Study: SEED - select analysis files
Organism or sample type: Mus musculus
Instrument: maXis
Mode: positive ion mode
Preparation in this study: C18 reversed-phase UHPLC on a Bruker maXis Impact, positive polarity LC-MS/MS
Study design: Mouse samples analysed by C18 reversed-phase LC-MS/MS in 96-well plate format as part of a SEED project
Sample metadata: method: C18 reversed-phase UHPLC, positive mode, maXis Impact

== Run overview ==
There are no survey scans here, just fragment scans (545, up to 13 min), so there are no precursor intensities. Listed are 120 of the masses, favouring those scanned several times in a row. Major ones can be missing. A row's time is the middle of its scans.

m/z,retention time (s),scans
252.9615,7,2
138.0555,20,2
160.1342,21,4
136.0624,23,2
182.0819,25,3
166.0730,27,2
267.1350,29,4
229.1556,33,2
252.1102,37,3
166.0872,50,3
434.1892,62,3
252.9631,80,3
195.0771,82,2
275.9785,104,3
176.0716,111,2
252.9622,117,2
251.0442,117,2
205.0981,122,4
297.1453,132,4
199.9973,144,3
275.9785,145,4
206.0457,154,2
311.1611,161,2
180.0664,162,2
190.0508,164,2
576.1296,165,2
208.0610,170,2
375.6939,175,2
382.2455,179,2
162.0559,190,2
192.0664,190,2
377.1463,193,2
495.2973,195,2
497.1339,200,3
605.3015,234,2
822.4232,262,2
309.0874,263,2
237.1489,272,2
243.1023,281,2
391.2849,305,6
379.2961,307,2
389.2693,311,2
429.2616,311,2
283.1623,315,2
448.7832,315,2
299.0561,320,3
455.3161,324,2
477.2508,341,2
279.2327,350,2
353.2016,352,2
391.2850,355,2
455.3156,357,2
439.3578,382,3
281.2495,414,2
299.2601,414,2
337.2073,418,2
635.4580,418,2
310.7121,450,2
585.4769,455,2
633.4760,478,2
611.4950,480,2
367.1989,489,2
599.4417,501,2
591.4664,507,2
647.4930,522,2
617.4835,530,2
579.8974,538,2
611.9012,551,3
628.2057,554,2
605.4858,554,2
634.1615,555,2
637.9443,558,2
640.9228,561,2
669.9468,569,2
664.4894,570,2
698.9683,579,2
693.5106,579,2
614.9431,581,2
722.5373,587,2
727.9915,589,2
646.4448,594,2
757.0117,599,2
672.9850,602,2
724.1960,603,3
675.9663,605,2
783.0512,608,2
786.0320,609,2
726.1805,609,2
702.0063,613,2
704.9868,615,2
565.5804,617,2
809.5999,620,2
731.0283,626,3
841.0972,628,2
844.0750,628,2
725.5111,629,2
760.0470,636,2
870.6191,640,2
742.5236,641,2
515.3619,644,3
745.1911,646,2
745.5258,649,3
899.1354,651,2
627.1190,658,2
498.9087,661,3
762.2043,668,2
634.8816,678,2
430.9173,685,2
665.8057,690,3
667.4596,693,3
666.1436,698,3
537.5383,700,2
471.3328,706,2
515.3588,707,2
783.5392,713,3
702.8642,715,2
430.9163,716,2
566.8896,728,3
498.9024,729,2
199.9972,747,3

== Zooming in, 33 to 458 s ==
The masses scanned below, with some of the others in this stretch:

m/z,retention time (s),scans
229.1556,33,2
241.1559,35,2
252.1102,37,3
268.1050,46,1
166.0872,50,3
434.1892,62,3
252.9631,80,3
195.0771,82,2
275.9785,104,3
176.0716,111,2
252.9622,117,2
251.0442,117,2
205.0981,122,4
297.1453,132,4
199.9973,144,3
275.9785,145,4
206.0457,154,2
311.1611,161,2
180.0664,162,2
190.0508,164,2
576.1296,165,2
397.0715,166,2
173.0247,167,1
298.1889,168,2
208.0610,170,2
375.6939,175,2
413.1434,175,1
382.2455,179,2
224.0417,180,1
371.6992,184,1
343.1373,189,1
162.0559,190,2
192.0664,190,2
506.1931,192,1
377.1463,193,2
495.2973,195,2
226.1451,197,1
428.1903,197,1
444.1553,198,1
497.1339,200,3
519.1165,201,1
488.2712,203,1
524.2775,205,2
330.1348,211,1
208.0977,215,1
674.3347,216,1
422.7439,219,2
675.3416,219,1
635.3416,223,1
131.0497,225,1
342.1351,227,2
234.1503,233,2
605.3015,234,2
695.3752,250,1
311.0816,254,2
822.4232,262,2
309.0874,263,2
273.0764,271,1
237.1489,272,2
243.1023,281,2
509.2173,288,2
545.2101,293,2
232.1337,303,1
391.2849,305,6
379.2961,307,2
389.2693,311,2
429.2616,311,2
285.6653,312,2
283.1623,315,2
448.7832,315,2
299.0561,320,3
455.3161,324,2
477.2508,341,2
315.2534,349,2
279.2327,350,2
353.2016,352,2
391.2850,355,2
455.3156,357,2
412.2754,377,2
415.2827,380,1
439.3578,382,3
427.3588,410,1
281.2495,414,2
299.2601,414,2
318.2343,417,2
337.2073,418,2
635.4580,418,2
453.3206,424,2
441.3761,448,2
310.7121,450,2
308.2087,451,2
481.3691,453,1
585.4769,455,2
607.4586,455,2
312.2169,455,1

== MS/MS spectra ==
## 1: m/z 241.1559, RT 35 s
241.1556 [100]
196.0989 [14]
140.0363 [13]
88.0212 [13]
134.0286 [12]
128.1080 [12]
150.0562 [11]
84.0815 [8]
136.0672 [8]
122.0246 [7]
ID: Ion formula probably C12H21N2O3+. This spectrum alone may not be enough to confirm it.

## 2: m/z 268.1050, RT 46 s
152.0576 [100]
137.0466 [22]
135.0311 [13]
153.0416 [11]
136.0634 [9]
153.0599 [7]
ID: Likely formula C10H13N5O4 ([M+H]+, ion C10H14N5O4+). Confidence 0.96. Likely class: Purine nucleosides.
Peak formulas, by exact mass: 153.0416 C5H5N4O2+ | 152.0576 C5H6N5O+ | 137.0466 C5H5N4O+ | 135.0311 C5H3N4O+
Candidates for C10H13N5O4 [M+H]+, with the chance of each: 2'-Deoxyguanosine, N=c1nc(O)c2ncn(C3CC(O)C(CO)O3)c2[nH]1: 0.14 | other: 0.86

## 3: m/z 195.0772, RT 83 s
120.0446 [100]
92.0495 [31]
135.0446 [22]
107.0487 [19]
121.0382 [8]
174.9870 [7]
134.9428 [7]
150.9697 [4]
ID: Likely formula C9H10N2O3 ([M+H]+, ion C9H11N2O3+). Confidence 0.94.
Peak formulas, by exact mass: 135.0446 C8H7O2+ | 120.0446 C7H6NO+ | 107.0487 C7H7O+ | 92.0495 C6H6N+

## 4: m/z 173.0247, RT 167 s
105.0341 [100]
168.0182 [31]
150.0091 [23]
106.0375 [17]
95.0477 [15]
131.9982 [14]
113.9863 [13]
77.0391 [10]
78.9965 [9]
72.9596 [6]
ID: Ion formula probably C10H5O3+. This ion alone may not settle the call. Much of the strong signal is not assigned to this ion.

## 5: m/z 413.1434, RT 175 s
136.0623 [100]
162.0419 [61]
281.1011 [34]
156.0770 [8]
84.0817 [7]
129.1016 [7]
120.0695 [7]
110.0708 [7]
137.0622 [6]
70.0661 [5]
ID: Level 3: C15H20N6O8 | [M+H]+ | N6-Threonylcarbamoyladenosine or isomer | CC(O)C(NC(=O)Nc1ncnc2c1ncn2C1OC(CO)C(O)C1O)C(=O)O. Belongs to Nucleosides, nucleotides, and analogues > Purine nucleosides.
Peak formulas, by exact mass: 281.1011 C10H13N6O4+ | 162.0419 C6H4N5O+ | 136.0623 C5H6N5+

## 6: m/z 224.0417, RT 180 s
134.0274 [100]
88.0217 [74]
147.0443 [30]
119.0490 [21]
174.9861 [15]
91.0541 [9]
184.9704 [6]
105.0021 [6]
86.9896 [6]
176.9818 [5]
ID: Ranked ion formulas (unconfirmed): C7H14NO3S2+ 0.19. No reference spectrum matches.

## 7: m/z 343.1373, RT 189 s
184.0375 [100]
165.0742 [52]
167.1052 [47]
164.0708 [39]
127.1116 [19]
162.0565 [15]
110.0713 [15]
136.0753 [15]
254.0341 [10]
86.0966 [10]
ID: Precursor loses C6H8O6 to 167.1052. By mass alone: 110.0713 C5H8N3+, 86.0966 C5H12N+. Possible markers: 110.0713 (histidine immonium). No confident formula. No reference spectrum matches.

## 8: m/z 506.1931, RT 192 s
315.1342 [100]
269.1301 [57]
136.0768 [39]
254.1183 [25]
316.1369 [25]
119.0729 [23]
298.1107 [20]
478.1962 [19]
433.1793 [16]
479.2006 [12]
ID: Likely formula C27H27N3O7 ([M+H]+, ion C27H28N3O7+). Confidence 0.98. Likely class: Carboxylic acids and derivatives.
Peak formulas, by exact mass: 478.1962 C26H28N3O6+ | 433.1793 C25H25N2O5+ | 315.1342 C17H19N2O4+ | 298.1107 C20H14N2O+• | 269.1301 C16H17N2O2+ | 254.1183 C16H16NO2+ | 136.0768 C8H10NO+ | 119.0729 C8H9N+•
Candidates for C27H27N3O7 [M+H]+, with the chance of each: NC1Cc2ccc(O)c(c2)Oc2ccc(cc2)CC(C(=O)O)NC(=O)C(Cc2ccc(O)cc2)NC1=O (in silico): 0.14 | NC1Cc2ccc(cc2)Oc2cc(ccc2O)CC(C(=O)O)N=C(O)C(Cc2ccc(O)cc2)N=C1O (in silico): 0.03 | other: 0.83

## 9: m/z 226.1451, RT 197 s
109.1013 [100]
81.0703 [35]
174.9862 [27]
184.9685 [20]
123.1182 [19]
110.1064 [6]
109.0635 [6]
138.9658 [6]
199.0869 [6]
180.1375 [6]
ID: Ion formula C12H20NO3+; adduct and structure open. Confidence 0.99.
Peak formulas, by exact mass: 123.1182 C9H15+ | 109.1013 C8H13+ | 81.0703 C6H9+

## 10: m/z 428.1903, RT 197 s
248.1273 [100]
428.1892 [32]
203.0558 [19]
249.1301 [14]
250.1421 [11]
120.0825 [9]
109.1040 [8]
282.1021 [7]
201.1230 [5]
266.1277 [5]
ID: Likely formula C18H31NO9 ([M+Na]+, ion C18H31NNaO9+). Confidence 0.86.
Peak formulas, by exact mass: 428.1892 precursor | 250.1421 C12H21NNaO3+ | 248.1273 C12H19NNaO3+ | 203.0558 C8H11O6+

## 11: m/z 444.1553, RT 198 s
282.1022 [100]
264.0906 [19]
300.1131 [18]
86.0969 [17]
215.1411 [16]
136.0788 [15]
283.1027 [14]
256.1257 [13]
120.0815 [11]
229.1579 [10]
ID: Precursor loses C6H10O5 to 282.1022, C6H12O6 to 264.0906. By mass alone: 120.0815 C8H10N+, 86.0969 C5H12N+. Possible markers: 86.0969 (leucine or isoleucine immonium). No confident formula. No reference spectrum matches.

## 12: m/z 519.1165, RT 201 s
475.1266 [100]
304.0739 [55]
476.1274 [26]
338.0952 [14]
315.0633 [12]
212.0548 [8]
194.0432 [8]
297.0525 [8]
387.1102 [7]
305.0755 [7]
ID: Likely formula C20H24N4O9S ([M+Na]+, ion C20H24N4NaO9S+). Confidence 0.73. Likely class: Carboxylic acids and derivatives. This ion alone may not settle the call.
Peak formulas, by exact mass: 475.1266 C19H24N4NaO7S+ | 194.0432 C7H9NNaO4+

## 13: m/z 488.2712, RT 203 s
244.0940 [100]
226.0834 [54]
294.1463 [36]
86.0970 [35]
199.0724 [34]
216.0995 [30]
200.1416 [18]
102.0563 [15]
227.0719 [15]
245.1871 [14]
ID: Likely formula C21H37N5O8 ([M+H]+, ion C21H38N5O8+). Confidence 0.98. Likely class: Polypeptides.
Peak formulas, by exact mass: 294.1463 C14H20N3O4+ | 245.1871 C12H25N2O3+ | 244.0940 C9H14N3O5+ | 227.0719 C14H11O3+ | 226.0834 C9H12N3O4+ | 216.0995 C8H14N3O4+ | 199.0724 C8H11N2O4+ | 102.0563 C4H8NO2+ | 86.0970 C5H12N+
Candidates for C21H37N5O8 [M+H]+, with the chance of each: CC(C)CC(NC(=O)C(CC(C)C)NC(=O)C(CC(N)=O)NC(=O)C(N)CCC(=O)O)C(=O)O (in silico): 0.06 | CCC(C)C(NC(=O)C(CC(N)=O)NC(=O)C(N)CCC(=O)O)C(=O)NC(CC(C)C)C(=O)O (in silico): 0.05 | CCC(C)C(NC(=O)C(CC(C)C)NC(=O)C(CC(N)=O)NC(=O)C(N)CCC(=O)O)C(=O)O (in silico): 0.03 | other: 0.86

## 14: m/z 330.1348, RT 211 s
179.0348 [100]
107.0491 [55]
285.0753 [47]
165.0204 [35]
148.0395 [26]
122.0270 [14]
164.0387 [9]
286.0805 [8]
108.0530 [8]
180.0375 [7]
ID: Ion formula probably C18H20NO5+. Confidence 0.67.
Peak formulas, by exact mass: 285.0753 C16H13O5+ | 179.0348 C9H7O4+ | 148.0395 C8H6NO2+ | 107.0491 C7H7O+
Candidates for C18H19NO5 [M+H]+, with the chance of each: CN(C)Cc1c(O)cc2c(c1O)C(=O)CC(c1ccc(O)cc1)O2 (in silico): 0.15 | other: 0.85

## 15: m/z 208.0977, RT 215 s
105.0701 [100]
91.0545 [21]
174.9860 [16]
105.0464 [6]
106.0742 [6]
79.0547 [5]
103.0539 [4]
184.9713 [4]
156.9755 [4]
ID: Ion formula C11H14NO3+; adduct and structure open. Confidence 1.00.
Peak formulas, by exact mass: 105.0701 C8H9+ | 103.0539 C8H7+ | 91.0545 C7H7+ | 79.0547 C6H7+

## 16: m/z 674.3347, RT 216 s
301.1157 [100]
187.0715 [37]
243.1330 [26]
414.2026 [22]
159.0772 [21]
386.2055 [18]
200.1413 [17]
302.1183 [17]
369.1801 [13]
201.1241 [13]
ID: No confident formula. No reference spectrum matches.

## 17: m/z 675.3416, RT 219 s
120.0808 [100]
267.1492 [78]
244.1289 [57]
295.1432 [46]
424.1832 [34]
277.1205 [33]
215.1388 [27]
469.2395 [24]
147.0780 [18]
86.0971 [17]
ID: By mass alone: 120.0808 C8H10N+, 86.0971 C5H12N+. Possible markers: 120.0808 (phenylalanine immonium), 86.0971 (leucine or isoleucine immonium). No confident formula. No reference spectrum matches.

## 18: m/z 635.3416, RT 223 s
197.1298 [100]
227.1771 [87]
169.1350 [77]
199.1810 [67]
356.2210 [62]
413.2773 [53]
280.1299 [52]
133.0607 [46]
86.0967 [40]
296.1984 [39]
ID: Likely formula C30H46N6O9 ([M+H]+, ion C30H47N6O9+). Confidence 0.92.
Peak formulas, by exact mass: 296.1984 C15H26N3O3+ | 280.1299 C13H18N3O4+ | 227.1771 C12H23N2O2+ | 199.1810 C11H23N2O+ | 197.1298 C10H17N2O2+ | 169.1350 C9H17N2O+ | 133.0607 C4H9N2O3+ | 86.0967 C5H12N+

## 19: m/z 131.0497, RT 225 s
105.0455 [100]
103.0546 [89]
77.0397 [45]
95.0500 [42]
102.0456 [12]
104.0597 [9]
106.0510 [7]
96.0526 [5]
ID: Ion formula probably C9H7O+. Possibly formed in the source.

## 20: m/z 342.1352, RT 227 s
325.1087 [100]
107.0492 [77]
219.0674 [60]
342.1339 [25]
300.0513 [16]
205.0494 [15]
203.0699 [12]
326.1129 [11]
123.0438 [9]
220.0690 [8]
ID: Ion formula C19H20NO5+; adduct and structure open. Confidence 0.93.
Peak formulas, by exact mass: 342.1339 precursor | 325.1087 C19H17O5+ | 219.0674 C12H11O4+ | 205.0494 C11H9O4+ | 203.0699 C12H11O3+ | 123.0438 C7H7O2+ | 107.0492 C7H7O+

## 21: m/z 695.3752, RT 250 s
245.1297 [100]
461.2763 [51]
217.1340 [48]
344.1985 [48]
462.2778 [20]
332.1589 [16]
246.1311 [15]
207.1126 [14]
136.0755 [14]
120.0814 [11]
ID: Likely formula C36H50N6O8 ([M+H]+, ion C36H51N6O8+). Confidence 0.95. Likely class: Polypeptides.
Peak formulas, by exact mass: 344.1985 C19H26N3O3+ | 245.1297 C14H17N2O2+ | 217.1340 C13H17N2O+ | 207.1126 C11H15N2O2+ | 136.0755 C8H10NO+ | 120.0814 C8H10N+
Candidates for C36H50N6O8 [M+H]+, with the chance of each: CC(NC(=O)C(N)Cc1ccc(O)cc1)C(=O)N1CCCC1C(=O)NC(Cc1ccccc1)C(=O)NC(C(=O)NC(C(=O)O)C(C)C)C(C)C (in silico): 0.22 | other: 0.78

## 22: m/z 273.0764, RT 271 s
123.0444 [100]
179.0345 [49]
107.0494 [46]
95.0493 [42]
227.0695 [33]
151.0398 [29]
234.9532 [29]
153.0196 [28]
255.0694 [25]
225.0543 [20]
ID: Tentatively BIDD:ER0071, O=C1c2c(O)cc(O)cc2OCC1c1ccc(O)cc1 (C15H12O5, [M+H]+). Confidence 0.50. Likely class: Isoflavonoids.
Peak formulas, by exact mass: 225.0543 C14H9O3+ | 179.0345 C9H7O4+ | 153.0196 C7H5O4+ | 151.0398 C8H7O3+ | 123.0444 C7H7O2+ | 107.0494 C7H7O+ | 95.0493 C6H7O+
Candidates for C15H12O5 [M+H]+, with the chance of each: BIDD:ER0071, O=C1c2c(O)cc(O)cc2OCC1c1ccc(O)cc1: 0.50 | 6-Hydroxydihydrodaidzein, O=C1c2cc(O)c(O)cc2OCC1c1ccc(O)cc1: 0.18 | 8-Hydroxydihydrodaidzein, O=C1c2ccc(O)c(O)c2OCC1c1ccc(O)cc1: 0.05 | 7,8-dihydroxy-3-(4-hydroxyphenyl)-3,4-dihydrochromen-2-one, O=C1Oc2c(ccc(O)c2O)CC1c1ccc(O)cc1: 0.04 | other: 0.23

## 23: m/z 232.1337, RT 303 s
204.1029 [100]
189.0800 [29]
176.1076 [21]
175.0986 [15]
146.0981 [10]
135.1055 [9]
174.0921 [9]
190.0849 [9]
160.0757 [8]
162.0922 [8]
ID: Likely formula C14H17NO2 ([M+H]+, ion C14H18NO2+). Confidence 0.71.
Peak formulas, by exact mass: 204.1029 C12H14NO2+ | 189.0800 C11H11NO2+• | 176.1076 C11H14NO+ | 174.0921 C11H12NO+ | 162.0922 C10H12NO+ | 160.0757 C10H10NO+
Candidates for C14H17NO2 [M+H]+, with the chance of each: 6-ethoxy-2,2,4-trimethylquinolin-8-one, CCOC1=CC(=O)C2=NC(C)(C)C=C(C)C2=C1: 0.17 | other: 0.83

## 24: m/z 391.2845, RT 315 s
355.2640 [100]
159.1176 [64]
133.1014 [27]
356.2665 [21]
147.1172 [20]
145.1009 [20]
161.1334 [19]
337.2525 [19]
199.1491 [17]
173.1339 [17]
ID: Likely formula C24H40O5 ([M+H-H2O]+, ion C24H39O4+). Confidence 0.95. Likely class: Steroids and steroid derivatives.
Peak formulas, by exact mass: 355.2640 C24H35O2+ | 337.2525 C24H33O+ | 199.1491 C15H19+ | 173.1339 C13H17+ | 161.1334 C12H17+ | 159.1176 C12H15+ | 147.1172 C11H15+ | 145.1009 C11H13+ | 133.1014 C10H13+
Candidates, with the chance of each: 3alpha,12alpha-Dihydroxy-5beta-chol-8-en-24-oic Acid, CC(CCC(=O)O)C1CCC2C3=C(CC(O)C21C)C1(C)CCC(O)CC1CC3 as [M+H]+: 0.16 | cholic acid, CC(CCC(=O)O)C1CCC2C3C(O)CC4CC(O)CCC4(C)C3CC(O)C12C as [M+H-H2O]+: 0.10 | avicholic acid, CC(CCC(=O)O)C1C(O)CC2C3C(O)CC4CC(O)CCC4(C)C3CCC21C as [M+H-H2O]+: 0.03 | other: 0.71

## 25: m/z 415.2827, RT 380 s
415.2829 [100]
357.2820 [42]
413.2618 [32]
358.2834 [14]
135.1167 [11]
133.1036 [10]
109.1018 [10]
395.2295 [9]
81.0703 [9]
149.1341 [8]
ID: Deoxycholic acid, CC(CCC(=O)O)C1CCC2C3CCC4CC(O)CCC4(C)C3CC(O)C12C or a close isomer (C24H40O4, [M+Na]+). Confidence 0.93. Likely class: Steroids and steroid derivatives.
Peak formulas, by exact mass: 415.2829 precursor | 357.2820 C24H37O2+ | 149.1341 C11H17+ | 135.1167 C10H15+ | 109.1018 C8H13+ | 81.0703 C6H9+
Candidates for C24H40O4 [M+Na]+, with the chance of each: Deoxycholic acid, CC(CCC(=O)O)C1CCC2C3CCC4CC(O)CCC4(C)C3CC(O)C12C: 0.45 | CC(CCC(=O)O)C1CCC2C3CCC4CC(O)CCC4(C)C3C(O)CC12C: 0.06 | ChenoDeoxyCholic acid, CC(CCC(=O)O)C1CCC2C3C(O)CC4CC(O)CCC4(C)C3CCC12C: 0.05 | CC(CCC(=O)O)C1CC(O)C2C3CCC4CC(O)CCC4(C)C3CCC12C: 0.03 | Avideoxycholic acid, CC(CCC(=O)O)C1C(O)CC2C3CCC4CC(O)CCC4(C)C3CCC21C: 0.03 | other: 0.38

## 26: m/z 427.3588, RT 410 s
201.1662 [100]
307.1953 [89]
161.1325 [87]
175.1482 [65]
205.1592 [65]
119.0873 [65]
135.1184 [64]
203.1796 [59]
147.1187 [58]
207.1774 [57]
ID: Ion formula C29H47O2+; adduct and structure open. A better scan would help confirm this. Confidence 0.97.
Peak formulas, by exact mass: 205.1592 C14H21O+ | 203.1796 C15H23+ | 175.1482 C13H19+ | 161.1325 C12H17+ | 135.1184 C10H15+

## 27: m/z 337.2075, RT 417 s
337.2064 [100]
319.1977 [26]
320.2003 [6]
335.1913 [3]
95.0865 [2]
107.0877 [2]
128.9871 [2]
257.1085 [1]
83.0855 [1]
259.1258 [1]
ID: Precursor loses H2O to 319.1977. By mass alone: 95.0865 C7H11+, 83.0855 C6H11+. No confident formula. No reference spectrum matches.

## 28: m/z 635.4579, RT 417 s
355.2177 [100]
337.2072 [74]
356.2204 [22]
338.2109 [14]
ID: Ranked ion formulas (unconfirmed): C34H69O6P2+ 0.33. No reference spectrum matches.

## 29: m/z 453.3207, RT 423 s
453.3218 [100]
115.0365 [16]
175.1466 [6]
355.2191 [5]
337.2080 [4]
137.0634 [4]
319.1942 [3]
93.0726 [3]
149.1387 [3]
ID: Ion formula C24H46NaO6+; adduct and structure open. A better scan would help confirm this.

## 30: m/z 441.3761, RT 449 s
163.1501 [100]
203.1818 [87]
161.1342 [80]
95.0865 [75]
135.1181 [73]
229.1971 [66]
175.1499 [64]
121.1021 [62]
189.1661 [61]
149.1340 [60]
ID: Ion formula C30H49O2+; adduct and structure open. Confidence 1.00. Likely class: Prenol lipids.
Peak formulas, by exact mass: 229.1971 C17H25+ | 175.1499 C13H19+ | 149.1340 C11H17+ | 135.1181 C10H15+ | 121.1021 C9H13+ | 95.0865 C7H11+

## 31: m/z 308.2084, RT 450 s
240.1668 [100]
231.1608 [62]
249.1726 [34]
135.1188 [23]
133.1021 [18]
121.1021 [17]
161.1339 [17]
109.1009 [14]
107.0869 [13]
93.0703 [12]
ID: By mass alone: 109.1009 C8H13+, 107.0869 C8H11+, 93.0703 C7H9+. No confident formula. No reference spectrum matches.

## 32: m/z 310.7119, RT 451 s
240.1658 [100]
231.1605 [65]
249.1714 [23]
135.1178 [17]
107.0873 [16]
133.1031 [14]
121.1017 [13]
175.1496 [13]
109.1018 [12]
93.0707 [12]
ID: By mass alone: 109.1018 C8H13+, 93.0707 C7H9+. No confident formula. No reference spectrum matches.

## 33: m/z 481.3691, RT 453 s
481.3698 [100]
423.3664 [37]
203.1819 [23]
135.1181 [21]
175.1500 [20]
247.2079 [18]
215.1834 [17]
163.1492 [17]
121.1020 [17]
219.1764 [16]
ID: Likely formula C30H50O3 ([M+Na]+, ion C30H50NaO3+). Confidence 0.86.
Peak formulas, by exact mass: 481.3698 precursor | 423.3664 C30H47O+ | 247.2079 C17H27O+ | 219.1764 C15H23O+ | 163.1492 C12H19+ | 135.1181 C10H15+ | 121.1020 C9H13+

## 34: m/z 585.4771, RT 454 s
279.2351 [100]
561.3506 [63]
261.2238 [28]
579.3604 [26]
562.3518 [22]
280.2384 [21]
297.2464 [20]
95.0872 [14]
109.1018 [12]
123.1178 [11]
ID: Ion formula probably C34H65O7+. A better scan would help confirm this. Much of the strong signal is not assigned to this ion.

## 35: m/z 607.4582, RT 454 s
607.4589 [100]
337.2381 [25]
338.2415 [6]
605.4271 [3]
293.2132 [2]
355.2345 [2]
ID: Ion formula probably C34H64NaO7+.
Peak formulas, by exact mass: 607.4589 precursor | 293.2132 C18H29O3+

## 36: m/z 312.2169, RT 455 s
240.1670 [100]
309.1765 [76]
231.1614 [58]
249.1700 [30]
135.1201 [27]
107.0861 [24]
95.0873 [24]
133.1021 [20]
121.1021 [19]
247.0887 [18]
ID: Ion formula probably C17H30NO4+. This spectrum alone may not be enough to confirm it. Much of the strong signal is not assigned to this ion.

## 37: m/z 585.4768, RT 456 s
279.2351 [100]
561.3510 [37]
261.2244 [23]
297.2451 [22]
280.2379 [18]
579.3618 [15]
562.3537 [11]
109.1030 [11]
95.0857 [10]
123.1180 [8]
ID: Ion formula probably C34H65O7+. A better scan would help confirm this. Much of the strong signal is not assigned to this ion.

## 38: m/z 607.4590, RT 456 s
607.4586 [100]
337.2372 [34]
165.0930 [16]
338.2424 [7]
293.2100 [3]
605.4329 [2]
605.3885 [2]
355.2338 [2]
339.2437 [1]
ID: Ion formula probably C34H64NaO7+.
Peak formulas, by exact mass: 607.4586 precursor | 293.2100 C16H30NaO3+

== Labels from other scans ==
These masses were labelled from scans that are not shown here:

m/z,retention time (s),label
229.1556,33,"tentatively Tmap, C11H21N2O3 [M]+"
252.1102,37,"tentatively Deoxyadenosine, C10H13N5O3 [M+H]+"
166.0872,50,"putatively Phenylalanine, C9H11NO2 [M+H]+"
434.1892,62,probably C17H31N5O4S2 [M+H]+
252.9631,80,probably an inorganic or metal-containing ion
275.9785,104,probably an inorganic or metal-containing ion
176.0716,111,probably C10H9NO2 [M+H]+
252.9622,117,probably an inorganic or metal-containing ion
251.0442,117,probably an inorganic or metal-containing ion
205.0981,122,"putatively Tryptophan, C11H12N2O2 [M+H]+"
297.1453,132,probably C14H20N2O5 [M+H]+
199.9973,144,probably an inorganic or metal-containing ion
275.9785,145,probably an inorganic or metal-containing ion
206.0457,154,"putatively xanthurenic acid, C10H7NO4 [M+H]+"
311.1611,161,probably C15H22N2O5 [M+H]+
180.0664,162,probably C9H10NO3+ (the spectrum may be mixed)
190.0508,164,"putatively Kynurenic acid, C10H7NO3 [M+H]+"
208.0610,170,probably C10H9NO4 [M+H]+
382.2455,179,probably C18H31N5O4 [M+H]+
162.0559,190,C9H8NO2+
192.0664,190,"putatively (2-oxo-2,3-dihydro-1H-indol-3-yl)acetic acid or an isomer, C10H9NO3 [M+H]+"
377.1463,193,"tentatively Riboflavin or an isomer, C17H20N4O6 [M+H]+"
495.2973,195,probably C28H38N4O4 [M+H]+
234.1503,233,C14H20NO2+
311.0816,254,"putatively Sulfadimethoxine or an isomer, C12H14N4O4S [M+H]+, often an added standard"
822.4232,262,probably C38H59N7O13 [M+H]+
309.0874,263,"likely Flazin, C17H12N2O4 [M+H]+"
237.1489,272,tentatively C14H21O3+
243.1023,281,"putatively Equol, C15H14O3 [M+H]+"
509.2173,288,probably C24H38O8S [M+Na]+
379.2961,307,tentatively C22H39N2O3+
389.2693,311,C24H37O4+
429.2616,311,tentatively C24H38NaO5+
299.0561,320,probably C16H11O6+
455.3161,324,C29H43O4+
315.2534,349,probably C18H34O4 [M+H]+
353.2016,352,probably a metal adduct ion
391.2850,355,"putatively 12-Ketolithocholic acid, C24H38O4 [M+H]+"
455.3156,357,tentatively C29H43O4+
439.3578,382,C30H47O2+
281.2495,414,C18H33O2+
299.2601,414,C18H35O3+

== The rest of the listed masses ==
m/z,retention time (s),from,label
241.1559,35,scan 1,tentatively C12H21N2O3+
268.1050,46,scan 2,probably C10H13N5O4 [M+H]+
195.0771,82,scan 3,probably C9H10N2O3 [M+H]+
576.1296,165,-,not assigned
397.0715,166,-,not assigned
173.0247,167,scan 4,tentatively C10H5O3+ (the spectrum may be mixed)
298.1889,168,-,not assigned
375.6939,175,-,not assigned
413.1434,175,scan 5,"tentatively N6-Threonylcarbamoyladenosine or an isomer, C15H20N6O8 [M+H]+"
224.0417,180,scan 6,not assigned
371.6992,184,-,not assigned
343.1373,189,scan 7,not assigned
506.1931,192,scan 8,probably C27H27N3O7 [M+H]+
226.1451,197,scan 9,C12H20NO3+
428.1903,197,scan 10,probably C18H31NO9 [M+Na]+
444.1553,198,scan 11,not assigned
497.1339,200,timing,probably [M+H]+ of the molecule that gives 519.1165 (C20H24N4O9S)
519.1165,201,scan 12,probably C20H24N4O9S [M+Na]+
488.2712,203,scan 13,probably C21H37N5O8 [M+H]+
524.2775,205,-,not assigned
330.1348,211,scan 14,tentatively C18H20NO5+
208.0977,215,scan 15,C11H14NO3+
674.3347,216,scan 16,not assigned
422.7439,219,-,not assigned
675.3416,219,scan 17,not assigned
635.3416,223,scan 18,probably C30H46N6O9 [M+H]+
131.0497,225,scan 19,tentatively C9H7O+
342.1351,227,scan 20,C19H20NO5+
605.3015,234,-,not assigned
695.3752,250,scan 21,probably C36H50N6O8 [M+H]+
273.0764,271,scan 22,"tentatively BIDD:ER0071, C15H12O5 [M+H]+"
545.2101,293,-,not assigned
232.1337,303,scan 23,probably C14H17NO2 [M+H]+
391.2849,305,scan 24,probably C24H40O5 [M+H-H2O]+
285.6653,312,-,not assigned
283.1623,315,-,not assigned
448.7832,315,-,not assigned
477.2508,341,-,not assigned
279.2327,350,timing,probably [M+H-2H2O]+ of the molecule that gives 315.2534 (C18H34O4)
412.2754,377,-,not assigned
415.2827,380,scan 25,"Deoxycholic acid or an isomer, C24H40O4 [M+Na]+"
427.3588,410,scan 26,probably C29H47O2+
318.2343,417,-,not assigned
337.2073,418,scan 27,not assigned
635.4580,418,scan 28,not assigned
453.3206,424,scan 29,probably C24H46NaO6+
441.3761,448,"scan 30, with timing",probably [M+H-H2O]+ of the molecule that gives 481.3691 (C30H50O3)
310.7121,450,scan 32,not assigned
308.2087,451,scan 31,not assigned
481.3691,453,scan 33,probably C30H50O3 [M+Na]+
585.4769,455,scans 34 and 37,tentatively C34H65O7+ (the spectrum may be mixed)
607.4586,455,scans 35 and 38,tentatively C34H64NaO7+
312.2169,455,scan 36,tentatively C17H30NO4+ (the spectrum may be mixed)

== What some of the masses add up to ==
- At 201 s, 2 masses probably come from one molecule, C20H24N4O9S: 519.1165 [M+Na]+ and 497.1339 [M+H]+.
- At 349 s, 2 masses probably come from one molecule, C18H34O4: 315.2534 [M+H]+ and 279.2327 [M+H-2H2O]+.
- At 453 s, 2 masses probably come from one molecule, C30H50O3: 481.3691 [M+Na]+ and 441.3761 [M+H-H2O]+.